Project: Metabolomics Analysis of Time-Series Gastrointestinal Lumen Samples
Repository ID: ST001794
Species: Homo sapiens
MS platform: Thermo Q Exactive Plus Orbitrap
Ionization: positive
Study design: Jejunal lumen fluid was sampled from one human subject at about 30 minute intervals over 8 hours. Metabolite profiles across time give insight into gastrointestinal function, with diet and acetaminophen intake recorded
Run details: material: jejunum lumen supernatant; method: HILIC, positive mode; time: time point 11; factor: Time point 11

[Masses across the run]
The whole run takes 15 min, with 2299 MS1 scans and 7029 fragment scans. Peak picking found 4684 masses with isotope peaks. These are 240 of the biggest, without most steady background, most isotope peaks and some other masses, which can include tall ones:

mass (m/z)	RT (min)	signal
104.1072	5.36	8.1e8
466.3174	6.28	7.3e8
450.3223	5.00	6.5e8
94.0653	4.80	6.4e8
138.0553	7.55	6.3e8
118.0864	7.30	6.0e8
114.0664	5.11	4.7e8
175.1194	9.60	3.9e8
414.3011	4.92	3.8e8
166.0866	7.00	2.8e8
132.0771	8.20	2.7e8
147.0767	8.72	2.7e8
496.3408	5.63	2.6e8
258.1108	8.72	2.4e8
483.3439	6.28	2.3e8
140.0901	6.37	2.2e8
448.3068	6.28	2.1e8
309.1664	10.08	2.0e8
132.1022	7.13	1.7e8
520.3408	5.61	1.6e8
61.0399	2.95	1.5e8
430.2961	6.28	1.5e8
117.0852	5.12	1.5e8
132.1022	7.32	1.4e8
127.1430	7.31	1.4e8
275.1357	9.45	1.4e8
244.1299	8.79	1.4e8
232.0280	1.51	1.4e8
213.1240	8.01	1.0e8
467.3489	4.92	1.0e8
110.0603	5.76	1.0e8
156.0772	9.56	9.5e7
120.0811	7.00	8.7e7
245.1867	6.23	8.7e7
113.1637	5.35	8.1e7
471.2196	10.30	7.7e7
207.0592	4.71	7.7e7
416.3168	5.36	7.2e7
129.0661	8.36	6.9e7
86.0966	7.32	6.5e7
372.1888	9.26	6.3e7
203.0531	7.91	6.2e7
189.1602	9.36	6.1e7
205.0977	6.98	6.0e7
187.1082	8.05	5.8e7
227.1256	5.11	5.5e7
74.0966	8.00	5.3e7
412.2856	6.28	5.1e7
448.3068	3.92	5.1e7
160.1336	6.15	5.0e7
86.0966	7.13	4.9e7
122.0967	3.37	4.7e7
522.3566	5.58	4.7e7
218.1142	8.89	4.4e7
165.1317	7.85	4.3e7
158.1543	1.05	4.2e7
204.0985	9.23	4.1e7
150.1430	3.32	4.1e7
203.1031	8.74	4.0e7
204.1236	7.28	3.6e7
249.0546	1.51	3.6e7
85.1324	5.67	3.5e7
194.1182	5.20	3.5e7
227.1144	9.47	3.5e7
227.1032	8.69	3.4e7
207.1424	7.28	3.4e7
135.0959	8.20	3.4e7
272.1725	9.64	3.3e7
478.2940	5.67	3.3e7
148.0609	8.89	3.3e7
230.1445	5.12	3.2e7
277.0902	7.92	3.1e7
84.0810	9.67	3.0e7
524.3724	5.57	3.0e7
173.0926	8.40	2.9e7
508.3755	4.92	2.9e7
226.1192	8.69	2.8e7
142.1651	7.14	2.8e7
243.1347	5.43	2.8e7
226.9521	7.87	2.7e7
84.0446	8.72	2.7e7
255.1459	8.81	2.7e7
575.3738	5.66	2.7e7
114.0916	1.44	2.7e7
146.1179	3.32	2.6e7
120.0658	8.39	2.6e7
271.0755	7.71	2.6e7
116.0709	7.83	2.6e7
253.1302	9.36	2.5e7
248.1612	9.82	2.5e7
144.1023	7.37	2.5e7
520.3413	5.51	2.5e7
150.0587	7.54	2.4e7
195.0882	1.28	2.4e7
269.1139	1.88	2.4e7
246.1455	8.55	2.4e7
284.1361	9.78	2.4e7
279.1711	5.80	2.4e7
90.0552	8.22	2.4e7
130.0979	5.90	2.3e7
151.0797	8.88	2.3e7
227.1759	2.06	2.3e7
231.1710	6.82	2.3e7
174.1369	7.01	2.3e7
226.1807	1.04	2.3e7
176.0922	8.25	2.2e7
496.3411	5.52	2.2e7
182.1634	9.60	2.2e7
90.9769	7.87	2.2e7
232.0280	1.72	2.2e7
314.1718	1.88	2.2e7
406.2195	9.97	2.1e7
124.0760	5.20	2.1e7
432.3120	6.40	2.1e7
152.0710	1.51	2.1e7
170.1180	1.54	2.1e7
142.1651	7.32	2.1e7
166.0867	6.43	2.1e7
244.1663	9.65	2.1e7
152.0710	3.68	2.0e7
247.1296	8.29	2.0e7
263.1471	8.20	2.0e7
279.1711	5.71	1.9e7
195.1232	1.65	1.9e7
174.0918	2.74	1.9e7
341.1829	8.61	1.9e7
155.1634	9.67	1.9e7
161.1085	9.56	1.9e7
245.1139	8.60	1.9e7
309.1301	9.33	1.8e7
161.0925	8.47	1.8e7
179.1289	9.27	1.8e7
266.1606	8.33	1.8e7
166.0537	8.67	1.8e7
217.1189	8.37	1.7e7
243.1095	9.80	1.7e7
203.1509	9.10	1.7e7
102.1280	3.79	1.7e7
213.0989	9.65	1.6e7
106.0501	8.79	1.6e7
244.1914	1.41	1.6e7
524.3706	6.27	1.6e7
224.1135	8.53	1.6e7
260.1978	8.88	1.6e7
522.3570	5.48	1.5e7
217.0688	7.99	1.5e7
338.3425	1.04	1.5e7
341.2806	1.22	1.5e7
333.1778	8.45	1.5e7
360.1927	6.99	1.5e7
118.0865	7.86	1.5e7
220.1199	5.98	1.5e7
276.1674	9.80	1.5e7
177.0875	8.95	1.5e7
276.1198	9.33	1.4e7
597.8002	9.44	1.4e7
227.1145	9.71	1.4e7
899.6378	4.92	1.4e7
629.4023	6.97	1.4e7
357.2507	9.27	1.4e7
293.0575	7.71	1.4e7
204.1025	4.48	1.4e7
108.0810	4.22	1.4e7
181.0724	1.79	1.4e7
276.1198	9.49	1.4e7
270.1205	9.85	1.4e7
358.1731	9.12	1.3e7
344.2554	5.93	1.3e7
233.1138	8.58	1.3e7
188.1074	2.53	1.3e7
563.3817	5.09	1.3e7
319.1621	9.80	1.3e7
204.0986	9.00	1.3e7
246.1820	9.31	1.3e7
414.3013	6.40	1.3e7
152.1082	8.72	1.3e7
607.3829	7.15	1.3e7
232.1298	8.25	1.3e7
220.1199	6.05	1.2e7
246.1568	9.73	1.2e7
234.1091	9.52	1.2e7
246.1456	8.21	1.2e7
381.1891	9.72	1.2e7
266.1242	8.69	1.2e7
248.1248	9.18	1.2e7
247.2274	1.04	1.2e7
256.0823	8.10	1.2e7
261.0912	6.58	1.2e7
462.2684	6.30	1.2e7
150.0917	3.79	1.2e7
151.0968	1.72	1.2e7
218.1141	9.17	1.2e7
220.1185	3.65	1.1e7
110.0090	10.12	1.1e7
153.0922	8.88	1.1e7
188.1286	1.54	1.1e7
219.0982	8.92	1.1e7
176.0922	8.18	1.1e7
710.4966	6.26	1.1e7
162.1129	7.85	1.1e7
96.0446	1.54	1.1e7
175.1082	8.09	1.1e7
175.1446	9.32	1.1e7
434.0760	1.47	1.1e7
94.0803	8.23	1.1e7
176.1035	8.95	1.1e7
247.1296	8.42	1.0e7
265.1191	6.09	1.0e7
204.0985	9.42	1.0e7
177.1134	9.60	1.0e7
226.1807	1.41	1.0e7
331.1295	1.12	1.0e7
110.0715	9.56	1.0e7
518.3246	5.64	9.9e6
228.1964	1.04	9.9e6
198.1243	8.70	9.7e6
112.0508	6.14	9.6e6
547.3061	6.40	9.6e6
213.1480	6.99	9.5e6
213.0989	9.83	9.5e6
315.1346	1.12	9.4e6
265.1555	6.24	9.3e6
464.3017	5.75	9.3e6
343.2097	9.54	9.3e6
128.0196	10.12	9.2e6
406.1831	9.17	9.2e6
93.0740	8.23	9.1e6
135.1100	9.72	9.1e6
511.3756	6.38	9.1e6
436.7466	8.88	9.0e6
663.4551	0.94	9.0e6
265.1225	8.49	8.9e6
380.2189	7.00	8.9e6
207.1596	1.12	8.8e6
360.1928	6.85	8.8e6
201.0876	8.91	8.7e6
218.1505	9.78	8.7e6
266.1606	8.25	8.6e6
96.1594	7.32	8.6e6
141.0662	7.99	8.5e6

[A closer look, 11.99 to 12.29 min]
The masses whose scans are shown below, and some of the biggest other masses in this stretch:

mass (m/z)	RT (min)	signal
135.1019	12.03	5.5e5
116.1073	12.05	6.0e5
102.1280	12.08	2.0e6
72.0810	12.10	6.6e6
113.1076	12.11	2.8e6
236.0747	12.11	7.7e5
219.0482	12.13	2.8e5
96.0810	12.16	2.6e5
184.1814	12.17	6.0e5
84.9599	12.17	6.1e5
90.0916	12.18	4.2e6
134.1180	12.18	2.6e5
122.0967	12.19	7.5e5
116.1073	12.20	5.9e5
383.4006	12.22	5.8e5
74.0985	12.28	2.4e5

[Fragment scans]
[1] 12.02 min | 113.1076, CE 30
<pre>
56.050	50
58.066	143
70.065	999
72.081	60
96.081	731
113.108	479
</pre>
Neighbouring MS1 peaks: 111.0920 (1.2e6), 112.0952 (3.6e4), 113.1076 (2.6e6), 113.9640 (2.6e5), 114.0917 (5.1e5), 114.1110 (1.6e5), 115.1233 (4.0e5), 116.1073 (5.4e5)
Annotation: Ion formula C6H13N2+; adduct and structure open. (p = 1.00).
Assigned peaks:
  113.108 C6H13N2+ (precursor)
  96.081 C6H10N+ (loss of NH3)
  72.081 C4H10N+ (loss of C2H3N)
  70.065 C4H8N+ (loss of C2H5N)
  58.066 C3H8N+ (loss of C3H5N)
  56.050 C3H6N+ (loss of C3H7N)

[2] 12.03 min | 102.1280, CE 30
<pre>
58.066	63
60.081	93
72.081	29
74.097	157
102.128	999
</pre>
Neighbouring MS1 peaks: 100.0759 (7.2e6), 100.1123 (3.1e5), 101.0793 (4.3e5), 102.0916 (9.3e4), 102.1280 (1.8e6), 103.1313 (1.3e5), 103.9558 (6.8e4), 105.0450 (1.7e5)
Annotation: Ion formula C6H16N+; adduct and structure open. (p = 1.00). Likely class: Organonitrogen compounds.
Assigned peaks:
  102.128 C6H16N+ (precursor)
  74.097 C4H12N+ (loss of C2H4)
  72.081 C4H10N+ (loss of C2H6)
  60.081 C3H10N+ (loss of C3H6)
  58.066 C3H8N+ (loss of C3H8)

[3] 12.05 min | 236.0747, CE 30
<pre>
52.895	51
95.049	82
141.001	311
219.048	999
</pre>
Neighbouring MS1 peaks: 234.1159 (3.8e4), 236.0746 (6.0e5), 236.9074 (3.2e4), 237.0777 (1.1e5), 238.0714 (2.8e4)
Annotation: Diphenylsulfone, O=S(=O)(c1ccccc1)c1ccccc1; C12H10O2S, [M+NH4]+. No standard was run. (p = 0.95). Likely class: Benzene and substituted derivatives.
Assigned peaks:
  219.048 C12H11O2S+ (loss of NH3)
  141.001 C6H5O2S+ (piece *S(=O)(=O)c1ccccc1)
  95.049 C6H7O+
Ranked candidates for C12H10O2S [M+NH4]+:
  Diphenylsulfone, O=S(=O)(c1ccccc1)c1ccccc1 (0.95)
  not listed (0.05)

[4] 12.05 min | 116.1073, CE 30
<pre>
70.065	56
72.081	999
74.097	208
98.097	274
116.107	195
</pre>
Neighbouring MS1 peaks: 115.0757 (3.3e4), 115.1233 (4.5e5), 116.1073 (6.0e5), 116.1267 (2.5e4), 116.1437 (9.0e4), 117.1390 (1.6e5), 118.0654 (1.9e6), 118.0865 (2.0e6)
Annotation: Ion formula C6H14NO+; adduct and structure open. (p = 1.00).
Assigned peaks:
  116.107 C6H14NO+ (precursor)
  98.097 C6H12N+ (loss of H2O)
  74.097 C4H12N+ (loss of C2H2O)
  72.081 C4H10N+ (loss of C2H4O)
  70.065 C4H8N+ (loss of C2H6O)

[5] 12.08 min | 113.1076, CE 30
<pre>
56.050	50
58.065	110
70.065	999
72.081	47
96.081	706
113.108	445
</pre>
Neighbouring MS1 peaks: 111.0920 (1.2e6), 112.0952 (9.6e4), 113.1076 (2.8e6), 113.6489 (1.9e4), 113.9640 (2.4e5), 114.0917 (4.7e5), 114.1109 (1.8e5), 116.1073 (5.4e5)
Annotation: Ion formula C6H13N2+; adduct and structure open. (p = 1.00).
Assigned peaks:
  113.108 C6H13N2+ (precursor)
  96.081 C6H10N+ (loss of NH3)
  72.081 C4H10N+ (loss of C2H3N)
  70.065 C4H8N+ (loss of C2H5N)
  58.065 C3H8N+ (loss of C3H5N)
  56.050 C3H6N+ (loss of C3H7N)

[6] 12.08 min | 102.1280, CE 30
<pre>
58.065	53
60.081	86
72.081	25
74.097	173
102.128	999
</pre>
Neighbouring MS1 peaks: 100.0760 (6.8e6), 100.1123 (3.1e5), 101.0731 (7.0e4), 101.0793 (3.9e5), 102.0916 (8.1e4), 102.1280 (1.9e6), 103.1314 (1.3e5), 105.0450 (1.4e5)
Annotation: C6H16N+; most likely C6H15N as [M+H]+. No structure assigned. (p = 0.97). Likely class: Organonitrogen compounds.
Assigned peaks:
  102.128 C6H16N+ (precursor)
  74.097 C4H12N+ (loss of C2H4)
  72.081 C4H10N+ (loss of C2H6)
  60.081 C3H10N+ (loss of C3H6)
  58.065 C3H8N+ (loss of C3H8)
Ranked candidates for C6H15N [M+H]+:
  Dipropylamine, CCCNCCC (0.39)
  Triethylamine, CCN(CC)CC (0.07)
  not listed (0.54)

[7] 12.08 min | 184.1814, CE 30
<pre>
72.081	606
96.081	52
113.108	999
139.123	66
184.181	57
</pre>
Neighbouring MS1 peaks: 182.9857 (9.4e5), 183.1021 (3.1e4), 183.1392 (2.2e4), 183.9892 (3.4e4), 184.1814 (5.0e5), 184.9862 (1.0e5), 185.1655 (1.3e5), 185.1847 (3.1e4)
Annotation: Ion formula C10H22N3+; adduct and structure open. (p = 1.00).
Assigned peaks:
  184.181 C10H22N3+ (precursor)
  139.123 C8H15N2+ (loss of C2H7N)
  113.108 C6H13N2+ (loss of C4H9N)
  96.081 C6H10N+ (loss of C4H12N2)
  72.081 C4H10N+

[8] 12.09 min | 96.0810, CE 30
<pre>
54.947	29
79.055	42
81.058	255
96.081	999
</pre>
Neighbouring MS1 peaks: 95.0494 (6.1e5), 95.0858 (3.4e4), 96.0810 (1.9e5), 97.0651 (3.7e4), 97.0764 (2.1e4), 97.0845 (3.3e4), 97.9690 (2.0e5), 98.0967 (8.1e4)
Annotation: C6H10N+; most likely C6H9N as [M+H]+. No structure assigned. (p = 0.91).
Assigned peaks:
  96.081 C6H10N+ (precursor)
  79.055 C6H7+ (loss of NH3)
Ranked candidates for C6H9N [M+H]+:
  2,5-Dimethyl-1H-pyrrole, Cc1ccc(C)[nH]1 (0.37)
  2,4-dimethyl-1H-pyrrole, Cc1c[nH]c(C)c1 (0.07)
  not listed (0.56)

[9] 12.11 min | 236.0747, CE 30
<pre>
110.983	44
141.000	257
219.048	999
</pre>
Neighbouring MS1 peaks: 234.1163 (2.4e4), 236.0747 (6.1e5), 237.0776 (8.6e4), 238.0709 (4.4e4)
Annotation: Ion formula C12H14NO2S+; adduct and structure open. (p = 0.95).
Assigned peaks:
  219.048 C12H11O2S+ (loss of NH3)
  141.000 C6H5O2S+ (loss of C6H9N)

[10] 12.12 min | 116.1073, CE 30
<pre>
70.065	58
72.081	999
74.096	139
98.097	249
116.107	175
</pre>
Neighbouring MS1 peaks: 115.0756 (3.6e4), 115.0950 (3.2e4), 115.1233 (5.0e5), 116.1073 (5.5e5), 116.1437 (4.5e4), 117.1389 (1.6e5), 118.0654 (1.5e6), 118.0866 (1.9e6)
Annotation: Ion formula C6H14NO+; adduct and structure open. (p = 1.00).
Assigned peaks:
  116.107 C6H14NO+ (precursor)
  98.097 C6H12N+ (loss of H2O)
  74.096 C4H12N+ (loss of C2H2O)
  72.081 C4H10N+ (loss of C2H4O)
  70.065 C4H8N+ (loss of C2H6O)

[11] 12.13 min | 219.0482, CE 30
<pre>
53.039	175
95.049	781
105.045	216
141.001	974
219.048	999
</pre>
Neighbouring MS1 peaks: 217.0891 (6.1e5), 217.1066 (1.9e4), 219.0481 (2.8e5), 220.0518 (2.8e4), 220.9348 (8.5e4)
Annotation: Ion formula C12H11O2S+; adduct and structure open. (p = 1.00). Likely class: Benzene and substituted derivatives.
Assigned peaks:
  219.048 C12H11O2S+ (precursor)
  141.001 C6H5O2S+ (loss of C6H6)
  95.049 C6H7O+
  53.039 C4H5+

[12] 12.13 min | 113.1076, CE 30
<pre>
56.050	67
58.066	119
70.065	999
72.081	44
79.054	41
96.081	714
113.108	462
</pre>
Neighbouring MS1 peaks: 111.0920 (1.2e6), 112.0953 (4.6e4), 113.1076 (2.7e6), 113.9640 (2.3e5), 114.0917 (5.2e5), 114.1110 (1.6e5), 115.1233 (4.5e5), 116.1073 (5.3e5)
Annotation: Ion formula C6H13N2+; adduct and structure open. (p = 1.00).
Assigned peaks:
  113.108 C6H13N2+ (precursor)
  96.081 C6H10N+ (loss of NH3)
  72.081 C4H10N+ (loss of C2H3N)
  70.065 C4H8N+ (loss of C2H5N)
  58.066 C3H8N+ (loss of C3H5N)
  56.050 C3H6N+ (loss of C3H7N)

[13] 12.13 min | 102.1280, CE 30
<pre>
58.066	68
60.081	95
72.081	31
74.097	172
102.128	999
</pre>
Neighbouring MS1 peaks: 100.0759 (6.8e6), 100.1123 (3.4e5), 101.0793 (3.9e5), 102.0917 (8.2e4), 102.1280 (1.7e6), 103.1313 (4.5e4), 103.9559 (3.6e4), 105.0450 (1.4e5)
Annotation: Ion formula C6H16N+; adduct and structure open. (p = 1.00). Likely class: Organonitrogen compounds.
Assigned peaks:
  102.128 C6H16N+ (precursor)
  74.097 C4H12N+ (loss of C2H4)
  72.081 C4H10N+ (loss of C2H6)
  60.081 C3H10N+ (loss of C3H6)
  58.066 C3H8N+ (loss of C3H8)

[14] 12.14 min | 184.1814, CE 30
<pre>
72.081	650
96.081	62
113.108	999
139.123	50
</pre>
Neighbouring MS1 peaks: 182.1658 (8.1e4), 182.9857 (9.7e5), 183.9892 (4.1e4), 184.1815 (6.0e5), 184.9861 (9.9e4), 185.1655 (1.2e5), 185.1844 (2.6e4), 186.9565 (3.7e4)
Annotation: Ion formula C10H22N3+; adduct and structure open. (p = 1.00).
Assigned peaks:
  139.123 C8H15N2+ (loss of C2H7N)
  113.108 C6H13N2+ (loss of C4H9N)
  96.081 C6H10N+ (loss of C4H12N2)
  72.081 C4H10N+

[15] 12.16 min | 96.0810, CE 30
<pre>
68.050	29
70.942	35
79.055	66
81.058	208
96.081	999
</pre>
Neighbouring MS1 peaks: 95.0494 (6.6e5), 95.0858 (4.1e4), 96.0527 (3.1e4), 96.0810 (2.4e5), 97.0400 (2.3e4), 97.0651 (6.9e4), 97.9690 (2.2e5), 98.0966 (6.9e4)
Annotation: C6H10N+; most likely C6H9N as [M+H]+. No structure assigned. (p = 0.92).
Assigned peaks:
  96.081 C6H10N+ (precursor)
  79.055 C6H7+ (loss of NH3)
  68.050 C4H6N+ (loss of C2H4)
Ranked candidates for C6H9N [M+H]+:
  2,5-Dimethyl-1H-pyrrole, Cc1ccc(C)[nH]1 (0.47)
  2,4-dimethyl-1H-pyrrole, Cc1c[nH]c(C)c1 (0.08)
  2,3-dimethyl-1H-pyrrole, Cc1cc[nH]c1C (0.03)
  not listed (0.42)

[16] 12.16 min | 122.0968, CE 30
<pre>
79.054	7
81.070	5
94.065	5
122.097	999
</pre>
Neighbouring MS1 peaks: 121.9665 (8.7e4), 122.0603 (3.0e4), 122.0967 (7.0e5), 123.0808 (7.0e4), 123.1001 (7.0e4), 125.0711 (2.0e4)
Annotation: Ion formula C8H12N+; adduct and structure open. (p = 0.99).
Assigned peaks:
  122.097 C8H12N+ (precursor)
  94.065 C6H8N+ (loss of C2H4)
  81.070 C6H9+ (loss of C2H3N)
  79.054 C6H7+ (loss of C2H5N)

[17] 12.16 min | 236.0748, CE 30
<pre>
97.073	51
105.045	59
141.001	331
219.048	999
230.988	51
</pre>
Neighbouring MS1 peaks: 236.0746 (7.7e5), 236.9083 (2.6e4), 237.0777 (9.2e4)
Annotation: [M+NH4]+ of C12H10O2S: Diphenylsulfone, O=S(=O)(c1ccccc1)c1ccccc1, or an isomer much like it. (p = 0.95).
Assigned peaks:
  219.048 C12H11O2S+ (loss of NH3)
  141.001 C6H5O2S+ (loss of C6H9N)
Ranked candidates for C12H10O2S [M+NH4]+:
  Diphenylsulfone, O=S(=O)(c1ccccc1)c1ccccc1 (0.48)
  not listed (0.52)

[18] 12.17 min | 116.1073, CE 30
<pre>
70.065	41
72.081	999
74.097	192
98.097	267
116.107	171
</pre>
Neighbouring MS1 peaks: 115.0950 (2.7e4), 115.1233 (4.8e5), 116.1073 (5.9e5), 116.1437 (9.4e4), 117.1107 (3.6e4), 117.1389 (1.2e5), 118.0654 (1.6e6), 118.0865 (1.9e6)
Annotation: Ion formula C6H14NO+; adduct and structure open. (p = 1.00).
Assigned peaks:
  116.107 C6H14NO+ (precursor)
  98.097 C6H12N+ (loss of H2O)
  74.097 C4H12N+ (loss of C2H2O)
  72.081 C4H10N+ (loss of C2H4O)
  70.065 C4H8N+ (loss of C2H6O)

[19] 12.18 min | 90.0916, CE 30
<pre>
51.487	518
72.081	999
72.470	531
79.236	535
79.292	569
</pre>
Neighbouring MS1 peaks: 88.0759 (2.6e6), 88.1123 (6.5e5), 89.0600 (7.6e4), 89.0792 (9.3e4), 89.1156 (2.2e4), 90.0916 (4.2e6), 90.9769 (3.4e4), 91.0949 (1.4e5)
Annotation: Ion formula C4H12NO+; adduct and structure open. A better scan would help confirm this. Much of the strong signal is not assigned to this ion.

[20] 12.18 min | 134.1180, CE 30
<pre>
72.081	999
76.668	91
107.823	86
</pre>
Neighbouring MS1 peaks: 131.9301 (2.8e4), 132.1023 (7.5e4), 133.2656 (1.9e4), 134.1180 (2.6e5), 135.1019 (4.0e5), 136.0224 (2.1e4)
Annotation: C6H16NO2+; most likely C6H15NO2 as [M+H]+. No structure assigned. A better scan would help confirm this. (p = 0.83).
Assigned peaks:
  72.081 C4H10N+ (loss of C2H6O2)
Ranked candidates for C6H15NO2 [M+H]+:
  2-(2-(Dimethylamino)ethoxy)ethanol, CN(C)CCOCCO (0.11)
  not listed (0.89)

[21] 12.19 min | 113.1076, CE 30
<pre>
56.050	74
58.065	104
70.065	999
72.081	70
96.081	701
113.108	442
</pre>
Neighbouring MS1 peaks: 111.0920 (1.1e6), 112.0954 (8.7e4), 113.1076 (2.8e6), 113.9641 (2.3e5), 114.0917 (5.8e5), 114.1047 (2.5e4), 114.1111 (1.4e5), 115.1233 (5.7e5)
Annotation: Ion formula C6H13N2+; adduct and structure open. (p = 1.00).
Assigned peaks:
  113.108 C6H13N2+ (precursor)
  96.081 C6H10N+ (loss of NH3)
  72.081 C4H10N+ (loss of C2H3N)
  70.065 C4H8N+ (loss of C2H5N)
  58.065 C3H8N+ (loss of C3H5N)
  56.050 C3H6N+ (loss of C3H7N)

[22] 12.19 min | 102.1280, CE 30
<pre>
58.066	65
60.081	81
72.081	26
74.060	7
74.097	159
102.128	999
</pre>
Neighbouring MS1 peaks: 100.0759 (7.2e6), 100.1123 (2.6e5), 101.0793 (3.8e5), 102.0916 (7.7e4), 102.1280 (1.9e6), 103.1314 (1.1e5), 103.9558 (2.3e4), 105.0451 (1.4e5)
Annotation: Ion formula C6H16N+; adduct and structure open. (p = 1.00).
Assigned peaks:
  102.128 C6H16N+ (precursor)
  74.097 C4H12N+ (loss of C2H4)
  72.081 C4H10N+ (loss of C2H6)
  60.081 C3H10N+ (loss of C3H6)
  58.066 C3H8N+ (loss of C3H8)

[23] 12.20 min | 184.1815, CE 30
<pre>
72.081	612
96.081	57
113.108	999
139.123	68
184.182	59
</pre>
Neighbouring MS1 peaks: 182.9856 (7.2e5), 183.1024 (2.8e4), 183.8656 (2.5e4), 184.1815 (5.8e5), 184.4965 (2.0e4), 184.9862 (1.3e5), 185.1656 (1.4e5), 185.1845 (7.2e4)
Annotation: Ion formula C10H22N3+; adduct and structure open. (p = 1.00).
Assigned peaks:
  184.182 C10H22N3+ (precursor)
  139.123 C8H15N2+ (loss of C2H7N)
  113.108 C6H13N2+ (loss of C4H9N)
  96.081 C6H10N+ (loss of C4H12N2)
  72.081 C4H10N+

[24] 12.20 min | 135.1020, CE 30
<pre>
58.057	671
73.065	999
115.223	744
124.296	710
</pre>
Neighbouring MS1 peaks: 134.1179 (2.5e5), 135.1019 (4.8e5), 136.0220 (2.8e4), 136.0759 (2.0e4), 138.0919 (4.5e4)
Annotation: Ion formula C6H15O3+; adduct and structure open. A better scan would help confirm this. Much of the strong signal is not assigned to this ion.

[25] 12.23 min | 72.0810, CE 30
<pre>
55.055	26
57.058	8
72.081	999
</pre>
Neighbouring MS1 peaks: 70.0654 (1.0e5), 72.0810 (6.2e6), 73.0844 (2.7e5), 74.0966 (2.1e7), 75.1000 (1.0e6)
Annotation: Ion formula C4H10N+; adduct and structure open. (p = 1.00).
Assigned peaks:
  72.081 C4H10N+ (precursor)
  55.055 C4H7+ (loss of NH3)

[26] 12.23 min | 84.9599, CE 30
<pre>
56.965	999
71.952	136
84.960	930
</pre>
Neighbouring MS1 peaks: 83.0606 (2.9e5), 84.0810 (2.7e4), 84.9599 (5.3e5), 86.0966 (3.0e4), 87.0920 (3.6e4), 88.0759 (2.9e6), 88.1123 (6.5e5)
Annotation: Likely inorganic or metal-containing ion. A better scan would help confirm this. (p = 0.78)

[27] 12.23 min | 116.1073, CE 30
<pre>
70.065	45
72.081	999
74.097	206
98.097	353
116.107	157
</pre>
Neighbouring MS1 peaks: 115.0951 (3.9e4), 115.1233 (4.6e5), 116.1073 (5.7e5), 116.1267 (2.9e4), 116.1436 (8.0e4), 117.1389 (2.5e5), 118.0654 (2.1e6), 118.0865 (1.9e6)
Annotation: Ion formula C6H14NO+; adduct and structure open. (p = 1.00).
Assigned peaks:
  116.107 C6H14NO+ (precursor)
  98.097 C6H12N+ (loss of H2O)
  74.097 C4H12N+ (loss of C2H2O)
  72.081 C4H10N+ (loss of C2H4O)
  70.065 C4H8N+ (loss of C2H6O)

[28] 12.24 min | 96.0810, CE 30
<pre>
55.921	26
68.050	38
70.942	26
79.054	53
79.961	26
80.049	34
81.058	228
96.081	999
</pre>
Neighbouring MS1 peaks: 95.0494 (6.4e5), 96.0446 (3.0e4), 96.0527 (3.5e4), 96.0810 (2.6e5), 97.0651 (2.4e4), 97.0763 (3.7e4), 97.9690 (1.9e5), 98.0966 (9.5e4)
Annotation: Ion formula C6H10N+; adduct and structure open. (p = 1.00).
Assigned peaks:
  96.081 C6H10N+ (precursor)
  80.049 C5H6N+ (loss of CH4)
  79.054 C6H7+ (loss of NH3)
  68.050 C4H6N+ (loss of C2H4)

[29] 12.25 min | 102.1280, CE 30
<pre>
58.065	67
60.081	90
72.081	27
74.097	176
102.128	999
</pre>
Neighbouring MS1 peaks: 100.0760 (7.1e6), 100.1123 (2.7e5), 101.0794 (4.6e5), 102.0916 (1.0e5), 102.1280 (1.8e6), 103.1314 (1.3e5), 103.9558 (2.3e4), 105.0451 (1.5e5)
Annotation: Ion formula C6H16N+; adduct and structure open. (p = 1.00). Likely class: Organonitrogen compounds.
Assigned peaks:
  102.128 C6H16N+ (precursor)
  74.097 C4H12N+ (loss of C2H4)
  72.081 C4H10N+ (loss of C2H6)
  60.081 C3H10N+ (loss of C3H6)
  58.065 C3H8N+ (loss of C3H8)

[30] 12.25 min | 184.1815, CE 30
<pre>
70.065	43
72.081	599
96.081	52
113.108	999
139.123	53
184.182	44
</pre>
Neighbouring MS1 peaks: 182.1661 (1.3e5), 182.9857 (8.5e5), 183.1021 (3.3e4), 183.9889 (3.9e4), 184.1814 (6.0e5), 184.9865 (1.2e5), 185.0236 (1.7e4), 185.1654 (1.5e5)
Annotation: Ion formula C10H22N3+; adduct and structure open. (p = 1.00).
Assigned peaks:
  184.182 C10H22N3+ (precursor)
  139.123 C8H15N2+ (loss of C2H7N)
  113.108 C6H13N2+ (loss of C4H9N)
  96.081 C6H10N+ (loss of C4H12N2)
  72.081 C4H10N+
  70.065 C4H8N+

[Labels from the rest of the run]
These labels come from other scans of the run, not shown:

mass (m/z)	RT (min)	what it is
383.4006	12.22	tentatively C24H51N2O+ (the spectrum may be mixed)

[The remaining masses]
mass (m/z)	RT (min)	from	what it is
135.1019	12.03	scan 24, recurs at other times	probably C6H15O3+ (the spectrum may be mixed) (perhaps background, or a peak's tail)
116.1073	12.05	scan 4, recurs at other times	C6H14NO+ (perhaps background, or a peak's tail)
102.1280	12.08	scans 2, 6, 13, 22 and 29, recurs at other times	probably C6H15N [M+H]+ (perhaps background, or a peak's tail)
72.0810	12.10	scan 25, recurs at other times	C4H10N+ (perhaps background, or a peak's tail)
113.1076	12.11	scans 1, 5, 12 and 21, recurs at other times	C6H13N2+ (perhaps background, or a peak's tail)
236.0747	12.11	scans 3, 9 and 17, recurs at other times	Diphenylsulfone, C12H10O2S [M+NH4]+, usually a lab contaminant (perhaps background, or a peak's tail)
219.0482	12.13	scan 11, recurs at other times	C12H11O2S+ (perhaps background, or a peak's tail)
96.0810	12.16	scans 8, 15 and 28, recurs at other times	probably C6H9N [M+H]+ (perhaps background, or a peak's tail)
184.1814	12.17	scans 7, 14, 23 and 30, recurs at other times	C10H22N3+ (perhaps background, or a peak's tail)
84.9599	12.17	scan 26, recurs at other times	probably an inorganic or metal-containing ion (perhaps background, or a peak's tail)
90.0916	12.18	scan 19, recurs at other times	probably C4H12NO+ (the spectrum may be mixed) (perhaps background, or a peak's tail)
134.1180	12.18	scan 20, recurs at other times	probably C6H15NO2 [M+H]+ (perhaps background, or a peak's tail)
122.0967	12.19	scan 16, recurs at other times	C8H12N+ (perhaps background, or a peak's tail)
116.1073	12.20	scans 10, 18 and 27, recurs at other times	C6H14NO+ (perhaps background, or a peak's tail)
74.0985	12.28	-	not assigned